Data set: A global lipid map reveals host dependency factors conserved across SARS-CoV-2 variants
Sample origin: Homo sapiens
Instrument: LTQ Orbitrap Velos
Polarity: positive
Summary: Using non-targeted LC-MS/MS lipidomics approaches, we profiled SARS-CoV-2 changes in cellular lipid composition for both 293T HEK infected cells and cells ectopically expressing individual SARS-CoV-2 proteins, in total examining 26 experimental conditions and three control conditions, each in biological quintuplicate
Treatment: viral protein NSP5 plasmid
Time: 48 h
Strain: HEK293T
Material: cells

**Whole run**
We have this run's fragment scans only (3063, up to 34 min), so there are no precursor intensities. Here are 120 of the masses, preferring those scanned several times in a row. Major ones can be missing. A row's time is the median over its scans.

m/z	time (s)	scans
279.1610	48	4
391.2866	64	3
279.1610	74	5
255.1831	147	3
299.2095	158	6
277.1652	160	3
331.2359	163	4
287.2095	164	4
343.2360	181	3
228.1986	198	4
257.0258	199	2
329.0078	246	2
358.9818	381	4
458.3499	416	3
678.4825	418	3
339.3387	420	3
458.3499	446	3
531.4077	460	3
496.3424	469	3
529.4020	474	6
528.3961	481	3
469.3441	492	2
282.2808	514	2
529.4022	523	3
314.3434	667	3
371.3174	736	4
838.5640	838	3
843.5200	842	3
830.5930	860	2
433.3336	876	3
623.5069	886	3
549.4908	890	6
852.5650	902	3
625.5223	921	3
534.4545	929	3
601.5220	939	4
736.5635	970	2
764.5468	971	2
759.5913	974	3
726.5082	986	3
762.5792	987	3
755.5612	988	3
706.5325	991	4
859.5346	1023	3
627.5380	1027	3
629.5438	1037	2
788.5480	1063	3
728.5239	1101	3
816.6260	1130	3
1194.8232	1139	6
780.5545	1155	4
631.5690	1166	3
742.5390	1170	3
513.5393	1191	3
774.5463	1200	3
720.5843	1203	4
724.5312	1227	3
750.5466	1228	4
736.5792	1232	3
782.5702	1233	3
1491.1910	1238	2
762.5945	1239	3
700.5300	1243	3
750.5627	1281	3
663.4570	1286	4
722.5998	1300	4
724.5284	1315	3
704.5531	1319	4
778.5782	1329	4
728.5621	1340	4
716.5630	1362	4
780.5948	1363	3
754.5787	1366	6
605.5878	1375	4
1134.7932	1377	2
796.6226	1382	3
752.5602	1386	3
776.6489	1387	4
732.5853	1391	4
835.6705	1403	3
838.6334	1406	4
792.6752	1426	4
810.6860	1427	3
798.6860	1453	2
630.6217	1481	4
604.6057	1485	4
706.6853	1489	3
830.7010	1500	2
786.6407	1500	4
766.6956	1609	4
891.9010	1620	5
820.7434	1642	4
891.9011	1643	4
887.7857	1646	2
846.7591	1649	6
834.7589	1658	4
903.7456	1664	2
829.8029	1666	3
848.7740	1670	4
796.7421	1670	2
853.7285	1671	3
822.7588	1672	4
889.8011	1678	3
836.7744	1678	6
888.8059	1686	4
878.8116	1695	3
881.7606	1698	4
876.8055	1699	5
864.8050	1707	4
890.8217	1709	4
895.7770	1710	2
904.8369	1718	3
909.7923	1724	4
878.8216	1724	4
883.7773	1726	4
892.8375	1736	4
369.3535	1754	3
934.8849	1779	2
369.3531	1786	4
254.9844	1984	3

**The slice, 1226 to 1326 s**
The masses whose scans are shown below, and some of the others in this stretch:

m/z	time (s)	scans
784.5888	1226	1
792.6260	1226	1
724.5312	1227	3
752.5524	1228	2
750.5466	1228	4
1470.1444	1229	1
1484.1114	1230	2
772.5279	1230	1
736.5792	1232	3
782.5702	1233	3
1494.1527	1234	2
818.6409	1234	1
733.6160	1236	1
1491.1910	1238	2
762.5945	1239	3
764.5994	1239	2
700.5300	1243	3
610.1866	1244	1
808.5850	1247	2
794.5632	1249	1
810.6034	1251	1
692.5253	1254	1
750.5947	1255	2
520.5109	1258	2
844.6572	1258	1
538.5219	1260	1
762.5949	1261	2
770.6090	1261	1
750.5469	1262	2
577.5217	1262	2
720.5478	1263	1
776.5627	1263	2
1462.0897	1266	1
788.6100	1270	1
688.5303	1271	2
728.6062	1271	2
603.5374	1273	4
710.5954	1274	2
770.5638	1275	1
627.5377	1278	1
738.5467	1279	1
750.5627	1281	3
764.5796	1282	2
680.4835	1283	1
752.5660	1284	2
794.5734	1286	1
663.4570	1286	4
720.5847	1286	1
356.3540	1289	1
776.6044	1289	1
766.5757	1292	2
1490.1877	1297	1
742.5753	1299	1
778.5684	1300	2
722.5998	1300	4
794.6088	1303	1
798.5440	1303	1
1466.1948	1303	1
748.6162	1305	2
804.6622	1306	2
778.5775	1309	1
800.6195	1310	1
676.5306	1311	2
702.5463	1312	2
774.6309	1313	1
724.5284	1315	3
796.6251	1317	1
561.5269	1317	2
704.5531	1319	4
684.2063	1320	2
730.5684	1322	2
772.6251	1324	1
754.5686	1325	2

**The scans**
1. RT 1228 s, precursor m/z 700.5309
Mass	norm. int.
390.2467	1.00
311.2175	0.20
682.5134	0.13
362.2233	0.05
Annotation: Ion formula probably C39H75NO7P+. A better scan would help confirm this.

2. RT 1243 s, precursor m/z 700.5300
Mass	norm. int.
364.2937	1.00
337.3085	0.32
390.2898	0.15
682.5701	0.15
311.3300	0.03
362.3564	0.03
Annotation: Composition C39H75NO7P+; not identified further. A better scan would help confirm this.

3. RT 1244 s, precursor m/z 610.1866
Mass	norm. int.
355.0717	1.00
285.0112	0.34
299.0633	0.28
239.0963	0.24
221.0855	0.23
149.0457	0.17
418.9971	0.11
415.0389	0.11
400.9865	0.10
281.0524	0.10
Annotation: Likely siloxane background ion.

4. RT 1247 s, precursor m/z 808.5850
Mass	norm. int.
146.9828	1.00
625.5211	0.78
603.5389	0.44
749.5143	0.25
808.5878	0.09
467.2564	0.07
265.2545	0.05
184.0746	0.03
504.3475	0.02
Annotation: Composition C44H84NNaO8P+; not identified further. Likely class: Glycerophospholipids.

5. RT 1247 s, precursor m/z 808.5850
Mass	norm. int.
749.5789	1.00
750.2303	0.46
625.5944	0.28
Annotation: Composition C44H84NNaO8P+; not identified further. Likely class: Glycerophospholipids. A better scan would help confirm this.

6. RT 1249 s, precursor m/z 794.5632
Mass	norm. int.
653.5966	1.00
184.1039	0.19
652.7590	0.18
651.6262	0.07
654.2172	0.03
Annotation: Ion formula probably C45H79NO8P+. What was isolated is the M+2 isotope of that ion.

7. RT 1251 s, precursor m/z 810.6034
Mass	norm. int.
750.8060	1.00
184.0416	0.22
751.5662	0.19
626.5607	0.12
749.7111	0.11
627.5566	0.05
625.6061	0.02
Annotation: Composition C46H85NO8P+; not identified further. A better scan would help confirm this. Some main peaks are unassigned, so the spectrum may be mixed.

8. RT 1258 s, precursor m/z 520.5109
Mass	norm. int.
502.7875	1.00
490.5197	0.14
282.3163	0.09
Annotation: Likely inorganic or metal-containing ion. A better scan would help confirm this.

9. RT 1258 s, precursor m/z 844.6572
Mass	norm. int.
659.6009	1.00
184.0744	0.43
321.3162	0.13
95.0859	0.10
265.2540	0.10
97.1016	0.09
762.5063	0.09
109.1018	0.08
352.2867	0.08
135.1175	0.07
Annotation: Low-mass fragments fit 135.1175 C10H15+, 109.1018 C8H13+, 97.1016 C7H13+, 95.0859 C7H11+. No confident formula. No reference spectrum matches.

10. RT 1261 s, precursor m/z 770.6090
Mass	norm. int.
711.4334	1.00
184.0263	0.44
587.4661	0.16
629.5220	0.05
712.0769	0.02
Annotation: Ion formula probably C44H85NO7P+. Some main peaks are unassigned, so the spectrum may be mixed.

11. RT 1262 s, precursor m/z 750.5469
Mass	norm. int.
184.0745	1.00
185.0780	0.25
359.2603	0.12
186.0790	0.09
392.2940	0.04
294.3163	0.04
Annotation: Ion formula probably C43H77NO7P+. Likely class: Glycerophospholipids.

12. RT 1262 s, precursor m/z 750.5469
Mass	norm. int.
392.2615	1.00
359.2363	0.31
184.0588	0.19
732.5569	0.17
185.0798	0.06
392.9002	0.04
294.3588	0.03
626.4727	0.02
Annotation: Ion formula probably C43H77NO7P+. Likely class: Glycerophospholipids.

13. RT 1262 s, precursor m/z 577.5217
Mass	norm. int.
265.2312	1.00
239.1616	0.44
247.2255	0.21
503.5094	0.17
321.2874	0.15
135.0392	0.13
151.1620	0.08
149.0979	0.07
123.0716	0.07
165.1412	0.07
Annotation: Ion formula probably C37H69O4+. A better scan would help confirm this. Some main peaks are unassigned, so the spectrum may be mixed.

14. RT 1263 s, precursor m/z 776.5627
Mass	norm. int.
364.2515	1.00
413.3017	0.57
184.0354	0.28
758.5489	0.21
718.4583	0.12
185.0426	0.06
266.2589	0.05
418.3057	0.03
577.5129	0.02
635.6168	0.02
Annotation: Ion formula probably C45H79NO7P+. A better scan would help confirm this.

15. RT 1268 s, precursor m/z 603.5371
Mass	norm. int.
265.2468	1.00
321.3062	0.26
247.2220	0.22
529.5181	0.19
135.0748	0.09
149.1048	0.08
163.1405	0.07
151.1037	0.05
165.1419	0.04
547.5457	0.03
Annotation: Composition C39H71O4+; not identified further. A better scan would help confirm this. Some main peaks are unassigned, so the spectrum may be mixed.

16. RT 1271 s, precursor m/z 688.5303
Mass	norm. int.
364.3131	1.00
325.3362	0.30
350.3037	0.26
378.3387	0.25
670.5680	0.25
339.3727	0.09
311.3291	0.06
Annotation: C38H75NO7P+; most likely C38H74NO7P as [M+H]+. No structure assigned. Likely class: Glycerophospholipids. A better scan would help confirm this.

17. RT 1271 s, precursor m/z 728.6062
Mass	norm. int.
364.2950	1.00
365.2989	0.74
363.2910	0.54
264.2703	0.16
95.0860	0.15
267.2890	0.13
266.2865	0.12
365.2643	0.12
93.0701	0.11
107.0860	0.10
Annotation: Assigned ions: 363.2910 C23H39O3+, 264.2703 C18H34N+, 95.0860 C7H11+. Ion formula probably C42H82NO8+.

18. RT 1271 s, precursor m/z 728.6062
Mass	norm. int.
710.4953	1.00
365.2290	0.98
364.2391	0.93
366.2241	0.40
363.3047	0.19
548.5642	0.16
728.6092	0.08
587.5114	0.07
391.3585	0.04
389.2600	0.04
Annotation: Ion formula probably C42H82NO8+. A better scan would help confirm this.

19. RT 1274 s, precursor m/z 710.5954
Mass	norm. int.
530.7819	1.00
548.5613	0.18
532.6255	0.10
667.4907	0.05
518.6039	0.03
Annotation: Composition C42H80NO7+; not identified further. A better scan would help confirm this. Some main peaks are unassigned, so the spectrum may be mixed.

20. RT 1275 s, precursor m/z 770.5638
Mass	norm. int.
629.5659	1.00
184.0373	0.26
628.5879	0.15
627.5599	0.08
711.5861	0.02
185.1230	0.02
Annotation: Ion formula probably C43H79NO8P+. What was isolated is the M+2 isotope of that ion.

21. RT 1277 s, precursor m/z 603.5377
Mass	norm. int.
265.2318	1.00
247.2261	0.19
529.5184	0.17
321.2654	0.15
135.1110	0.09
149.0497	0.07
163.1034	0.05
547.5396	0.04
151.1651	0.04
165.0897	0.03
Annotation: Composition C39H71O4+; not identified further. A better scan would help confirm this. Some main peaks are unassigned, so the spectrum may be mixed.

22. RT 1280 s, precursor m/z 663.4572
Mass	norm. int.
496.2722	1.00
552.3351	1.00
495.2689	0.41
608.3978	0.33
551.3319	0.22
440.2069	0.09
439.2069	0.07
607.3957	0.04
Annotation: [M+H]+ of C42H63O4P, probably Tris(2,4-di-tert-butylphenyl)phosphate, CC(C)(C)c1ccc(OP(=O)(Oc2ccc(C(C)(C)C)cc2C(C)(C)C)Oc2ccc(C(C)(C)C)cc2C(C)(C)C)c(C(C)(C)C)c1.

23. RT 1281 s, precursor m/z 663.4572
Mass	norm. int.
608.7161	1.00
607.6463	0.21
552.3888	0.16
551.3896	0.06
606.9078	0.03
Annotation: Composition C42H64O4P+; not identified further. A better scan would help confirm this. Some main peaks are unassigned, so the spectrum may be mixed.

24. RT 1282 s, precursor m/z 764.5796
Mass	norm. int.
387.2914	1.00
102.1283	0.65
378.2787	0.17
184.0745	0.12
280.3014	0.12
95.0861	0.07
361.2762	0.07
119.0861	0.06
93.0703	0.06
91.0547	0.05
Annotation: Low-mass fragments fit 119.0861 C9H11+, 102.1283 C6H16N+, 95.0861 C7H11+, 93.0703 C7H9+, 91.0547 C7H7+. No confident formula. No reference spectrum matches.

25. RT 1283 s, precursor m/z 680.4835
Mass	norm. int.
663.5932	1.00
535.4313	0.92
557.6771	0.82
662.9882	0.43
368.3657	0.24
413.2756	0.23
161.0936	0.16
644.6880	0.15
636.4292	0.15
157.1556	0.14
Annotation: Ion formula probably C42H67NO4P+. Another ion of the same compound would help confirm this. Some main peaks are unassigned, so the spectrum may be mixed.

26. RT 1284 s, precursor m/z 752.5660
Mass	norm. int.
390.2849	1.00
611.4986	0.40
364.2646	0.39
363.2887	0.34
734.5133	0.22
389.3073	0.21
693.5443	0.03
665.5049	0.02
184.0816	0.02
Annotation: Ion formula probably C43H79NO7P+. A better scan would help confirm this.

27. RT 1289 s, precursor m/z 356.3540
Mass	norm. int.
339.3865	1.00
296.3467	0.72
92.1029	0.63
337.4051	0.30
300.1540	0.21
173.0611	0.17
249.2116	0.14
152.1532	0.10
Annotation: Composition C22H46NO2+; not identified further. Some main peaks are unassigned, so the spectrum may be mixed.

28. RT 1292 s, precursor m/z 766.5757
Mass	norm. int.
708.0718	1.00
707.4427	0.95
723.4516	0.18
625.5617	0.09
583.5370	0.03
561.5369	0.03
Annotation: Ion formula probably C44H81NO7P+. A better scan would help confirm this. Some main peaks are unassigned, so the spectrum may be mixed.

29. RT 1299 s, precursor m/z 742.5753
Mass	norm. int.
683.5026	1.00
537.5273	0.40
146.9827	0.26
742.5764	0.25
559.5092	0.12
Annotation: Losses from the precursor: C3H9N to 683.5026. Assigned product ions: 683.5026 C37H73NaO7P+, 559.5092 C35H68NaO3+, 537.5273 C35H69O3+, 146.9827 C2H5NaO4P+. C40H82NNaO7P+; most likely C40H82NO7P as [M+Na]+. No structure assigned. Likely class: Glycerophospholipids.

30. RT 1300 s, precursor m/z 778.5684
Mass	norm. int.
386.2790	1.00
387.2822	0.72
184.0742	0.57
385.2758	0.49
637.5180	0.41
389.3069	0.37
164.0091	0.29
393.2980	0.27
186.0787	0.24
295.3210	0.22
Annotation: Ion formula probably C45H79NO7P+. What was isolated is the M+2 isotope of that ion.

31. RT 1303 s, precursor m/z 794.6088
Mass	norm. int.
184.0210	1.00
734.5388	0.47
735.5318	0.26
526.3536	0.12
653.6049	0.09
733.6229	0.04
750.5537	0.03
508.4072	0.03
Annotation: Ion formula probably C46H85NO7P+. A better scan would help confirm this. Some main peaks are unassigned, so the spectrum may be mixed.

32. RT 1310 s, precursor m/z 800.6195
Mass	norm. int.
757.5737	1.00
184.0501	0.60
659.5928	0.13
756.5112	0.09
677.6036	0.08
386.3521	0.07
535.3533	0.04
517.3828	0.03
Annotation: Ion formula probably C45H87NO8P+. A better scan would help confirm this.

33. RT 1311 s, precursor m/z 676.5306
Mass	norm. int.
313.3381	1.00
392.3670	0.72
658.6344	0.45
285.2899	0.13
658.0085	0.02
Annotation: Ion formula probably C37H75NO7P+. Some main peaks are unassigned, so the spectrum may be mixed.

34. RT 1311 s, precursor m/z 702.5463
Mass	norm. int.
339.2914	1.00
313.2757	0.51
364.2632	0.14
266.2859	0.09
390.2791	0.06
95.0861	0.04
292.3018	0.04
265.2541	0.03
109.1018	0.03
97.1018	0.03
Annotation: Composition C39H77NO7P+; not identified further. Likely class: Glycerophospholipids.

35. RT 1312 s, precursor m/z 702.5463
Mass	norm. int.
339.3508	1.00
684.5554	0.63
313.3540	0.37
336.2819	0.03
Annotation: A weak lead: PE 34:0, C39H78NO8P, [M+H-H2O]+.

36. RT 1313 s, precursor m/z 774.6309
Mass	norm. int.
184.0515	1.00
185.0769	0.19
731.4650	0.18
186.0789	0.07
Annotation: Ion formula probably C44H87NO7P+. What was isolated is the M+2 isotope of that ion.

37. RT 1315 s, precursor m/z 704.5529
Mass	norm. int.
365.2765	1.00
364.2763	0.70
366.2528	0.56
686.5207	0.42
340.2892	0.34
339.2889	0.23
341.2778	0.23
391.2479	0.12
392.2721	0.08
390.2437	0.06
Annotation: Ion formula probably C39H77NO7P+. What was isolated is the M+2 isotope of that ion.

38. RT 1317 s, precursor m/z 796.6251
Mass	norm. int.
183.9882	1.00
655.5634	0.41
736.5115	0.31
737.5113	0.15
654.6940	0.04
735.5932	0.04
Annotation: Ion formula probably C46H87NO7P+.

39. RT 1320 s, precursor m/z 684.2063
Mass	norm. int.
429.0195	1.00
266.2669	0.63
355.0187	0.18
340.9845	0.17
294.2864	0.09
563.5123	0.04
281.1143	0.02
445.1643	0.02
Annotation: Likely siloxane background ion. A better scan would help confirm this.

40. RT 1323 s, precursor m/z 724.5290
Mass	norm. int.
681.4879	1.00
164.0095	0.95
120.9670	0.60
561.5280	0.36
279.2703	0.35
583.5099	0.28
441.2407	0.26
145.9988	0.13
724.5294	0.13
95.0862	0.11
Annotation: Fragment formulas: 681.4879 C37H71NaO7P+, 583.5099 C37H68NaO3+, 561.5280 C37H69O3+, 441.2407 C21H39NaO6P+, 279.2703 C19H35O+, 164.0095 C2H8NNaO4P+. C39H76NNaO7P+; most likely C39H76NO7P as [M+Na]+. No structure assigned. Likely class: Glycerophospholipids.

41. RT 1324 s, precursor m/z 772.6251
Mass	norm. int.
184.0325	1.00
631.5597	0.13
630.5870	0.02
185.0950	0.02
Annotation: A weak lead: PC O-36:2, C44H86NO7P, [M+H]+. A better scan would help confirm this.

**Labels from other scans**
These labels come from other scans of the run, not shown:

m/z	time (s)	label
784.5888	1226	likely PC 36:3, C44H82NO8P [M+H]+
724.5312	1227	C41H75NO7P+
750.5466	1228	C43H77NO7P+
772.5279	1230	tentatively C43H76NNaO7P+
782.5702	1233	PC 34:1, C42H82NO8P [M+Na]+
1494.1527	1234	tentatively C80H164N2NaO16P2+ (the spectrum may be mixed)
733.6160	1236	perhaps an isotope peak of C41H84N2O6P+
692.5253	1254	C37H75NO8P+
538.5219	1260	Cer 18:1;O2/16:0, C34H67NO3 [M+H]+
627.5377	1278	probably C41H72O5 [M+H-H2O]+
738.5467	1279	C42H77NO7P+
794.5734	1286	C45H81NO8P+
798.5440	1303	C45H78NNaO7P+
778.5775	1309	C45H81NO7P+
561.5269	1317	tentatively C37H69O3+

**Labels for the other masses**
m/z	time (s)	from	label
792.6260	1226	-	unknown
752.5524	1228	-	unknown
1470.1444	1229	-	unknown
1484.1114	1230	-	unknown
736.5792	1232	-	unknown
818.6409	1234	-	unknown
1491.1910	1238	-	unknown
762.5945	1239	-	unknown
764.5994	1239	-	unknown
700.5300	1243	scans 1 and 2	tentatively C39H75NO7P+
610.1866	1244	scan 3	probably a siloxane background ion
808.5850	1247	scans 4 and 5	C44H84NNaO8P+
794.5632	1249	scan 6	perhaps an isotope peak of C45H79NO8P+
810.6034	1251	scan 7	probably C46H85NO8P+ (the spectrum may be mixed)
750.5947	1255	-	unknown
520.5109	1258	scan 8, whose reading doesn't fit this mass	unknown
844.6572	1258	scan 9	unknown
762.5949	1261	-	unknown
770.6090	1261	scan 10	tentatively C44H85NO7P+ (the spectrum may be mixed)
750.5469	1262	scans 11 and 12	tentatively C43H77NO7P+
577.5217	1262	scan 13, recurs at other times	tentatively C37H69O4+ (the spectrum may be mixed) (perhaps background, or a peak's tail)
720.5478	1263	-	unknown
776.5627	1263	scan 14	tentatively C45H79NO7P+
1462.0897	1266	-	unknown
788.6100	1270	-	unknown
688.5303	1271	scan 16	probably C38H74NO7P [M+H]+
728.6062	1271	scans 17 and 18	tentatively C42H82NO8+
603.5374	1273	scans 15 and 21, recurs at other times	probably C39H71O4+ (the spectrum may be mixed) (perhaps background, or a peak's tail)
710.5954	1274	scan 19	probably C42H80NO7+ (the spectrum may be mixed)
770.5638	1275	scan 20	perhaps an isotope peak of C43H79NO8P+
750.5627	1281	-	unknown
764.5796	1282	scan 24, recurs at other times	unknown (perhaps background, or a peak's tail)
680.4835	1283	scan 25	tentatively C42H67NO4P+ (the spectrum may be mixed)
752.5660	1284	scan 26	tentatively C43H79NO7P+
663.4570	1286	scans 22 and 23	likely Tris(2,4-di-tert-butylphenyl)phosphate, C42H63O4P [M+H]+, usually a lab contaminant
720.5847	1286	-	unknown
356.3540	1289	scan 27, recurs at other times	probably C22H46NO2+ (the spectrum may be mixed) (perhaps background, or a peak's tail)
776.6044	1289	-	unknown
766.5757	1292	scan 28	tentatively C44H81NO7P+ (the spectrum may be mixed)
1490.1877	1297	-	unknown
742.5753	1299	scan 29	probably C40H82NO7P [M+Na]+
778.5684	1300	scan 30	perhaps an isotope peak of C45H79NO7P+
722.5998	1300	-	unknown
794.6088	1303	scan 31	tentatively C46H85NO7P+ (the spectrum may be mixed)
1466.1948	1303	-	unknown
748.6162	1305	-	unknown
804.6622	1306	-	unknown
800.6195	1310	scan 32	tentatively C45H87NO8P+
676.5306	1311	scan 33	tentatively C37H75NO7P+ (the spectrum may be mixed)
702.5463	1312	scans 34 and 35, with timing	tentatively PE 34:0, C39H78NO8P [M+H-H2O]+, though it may just be [M+H]+ of the molecule that gives 724.5284 (C39H76NO7P)
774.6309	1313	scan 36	perhaps an isotope peak of C44H87NO7P+
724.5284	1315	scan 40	probably C39H76NO7P [M+Na]+
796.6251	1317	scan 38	tentatively C46H87NO7P+
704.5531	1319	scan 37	perhaps an isotope peak of C39H77NO7P+
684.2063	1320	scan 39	probably a siloxane background ion
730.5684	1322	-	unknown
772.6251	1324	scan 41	tentatively PC O-36:2, C44H86NO7P [M+H]+
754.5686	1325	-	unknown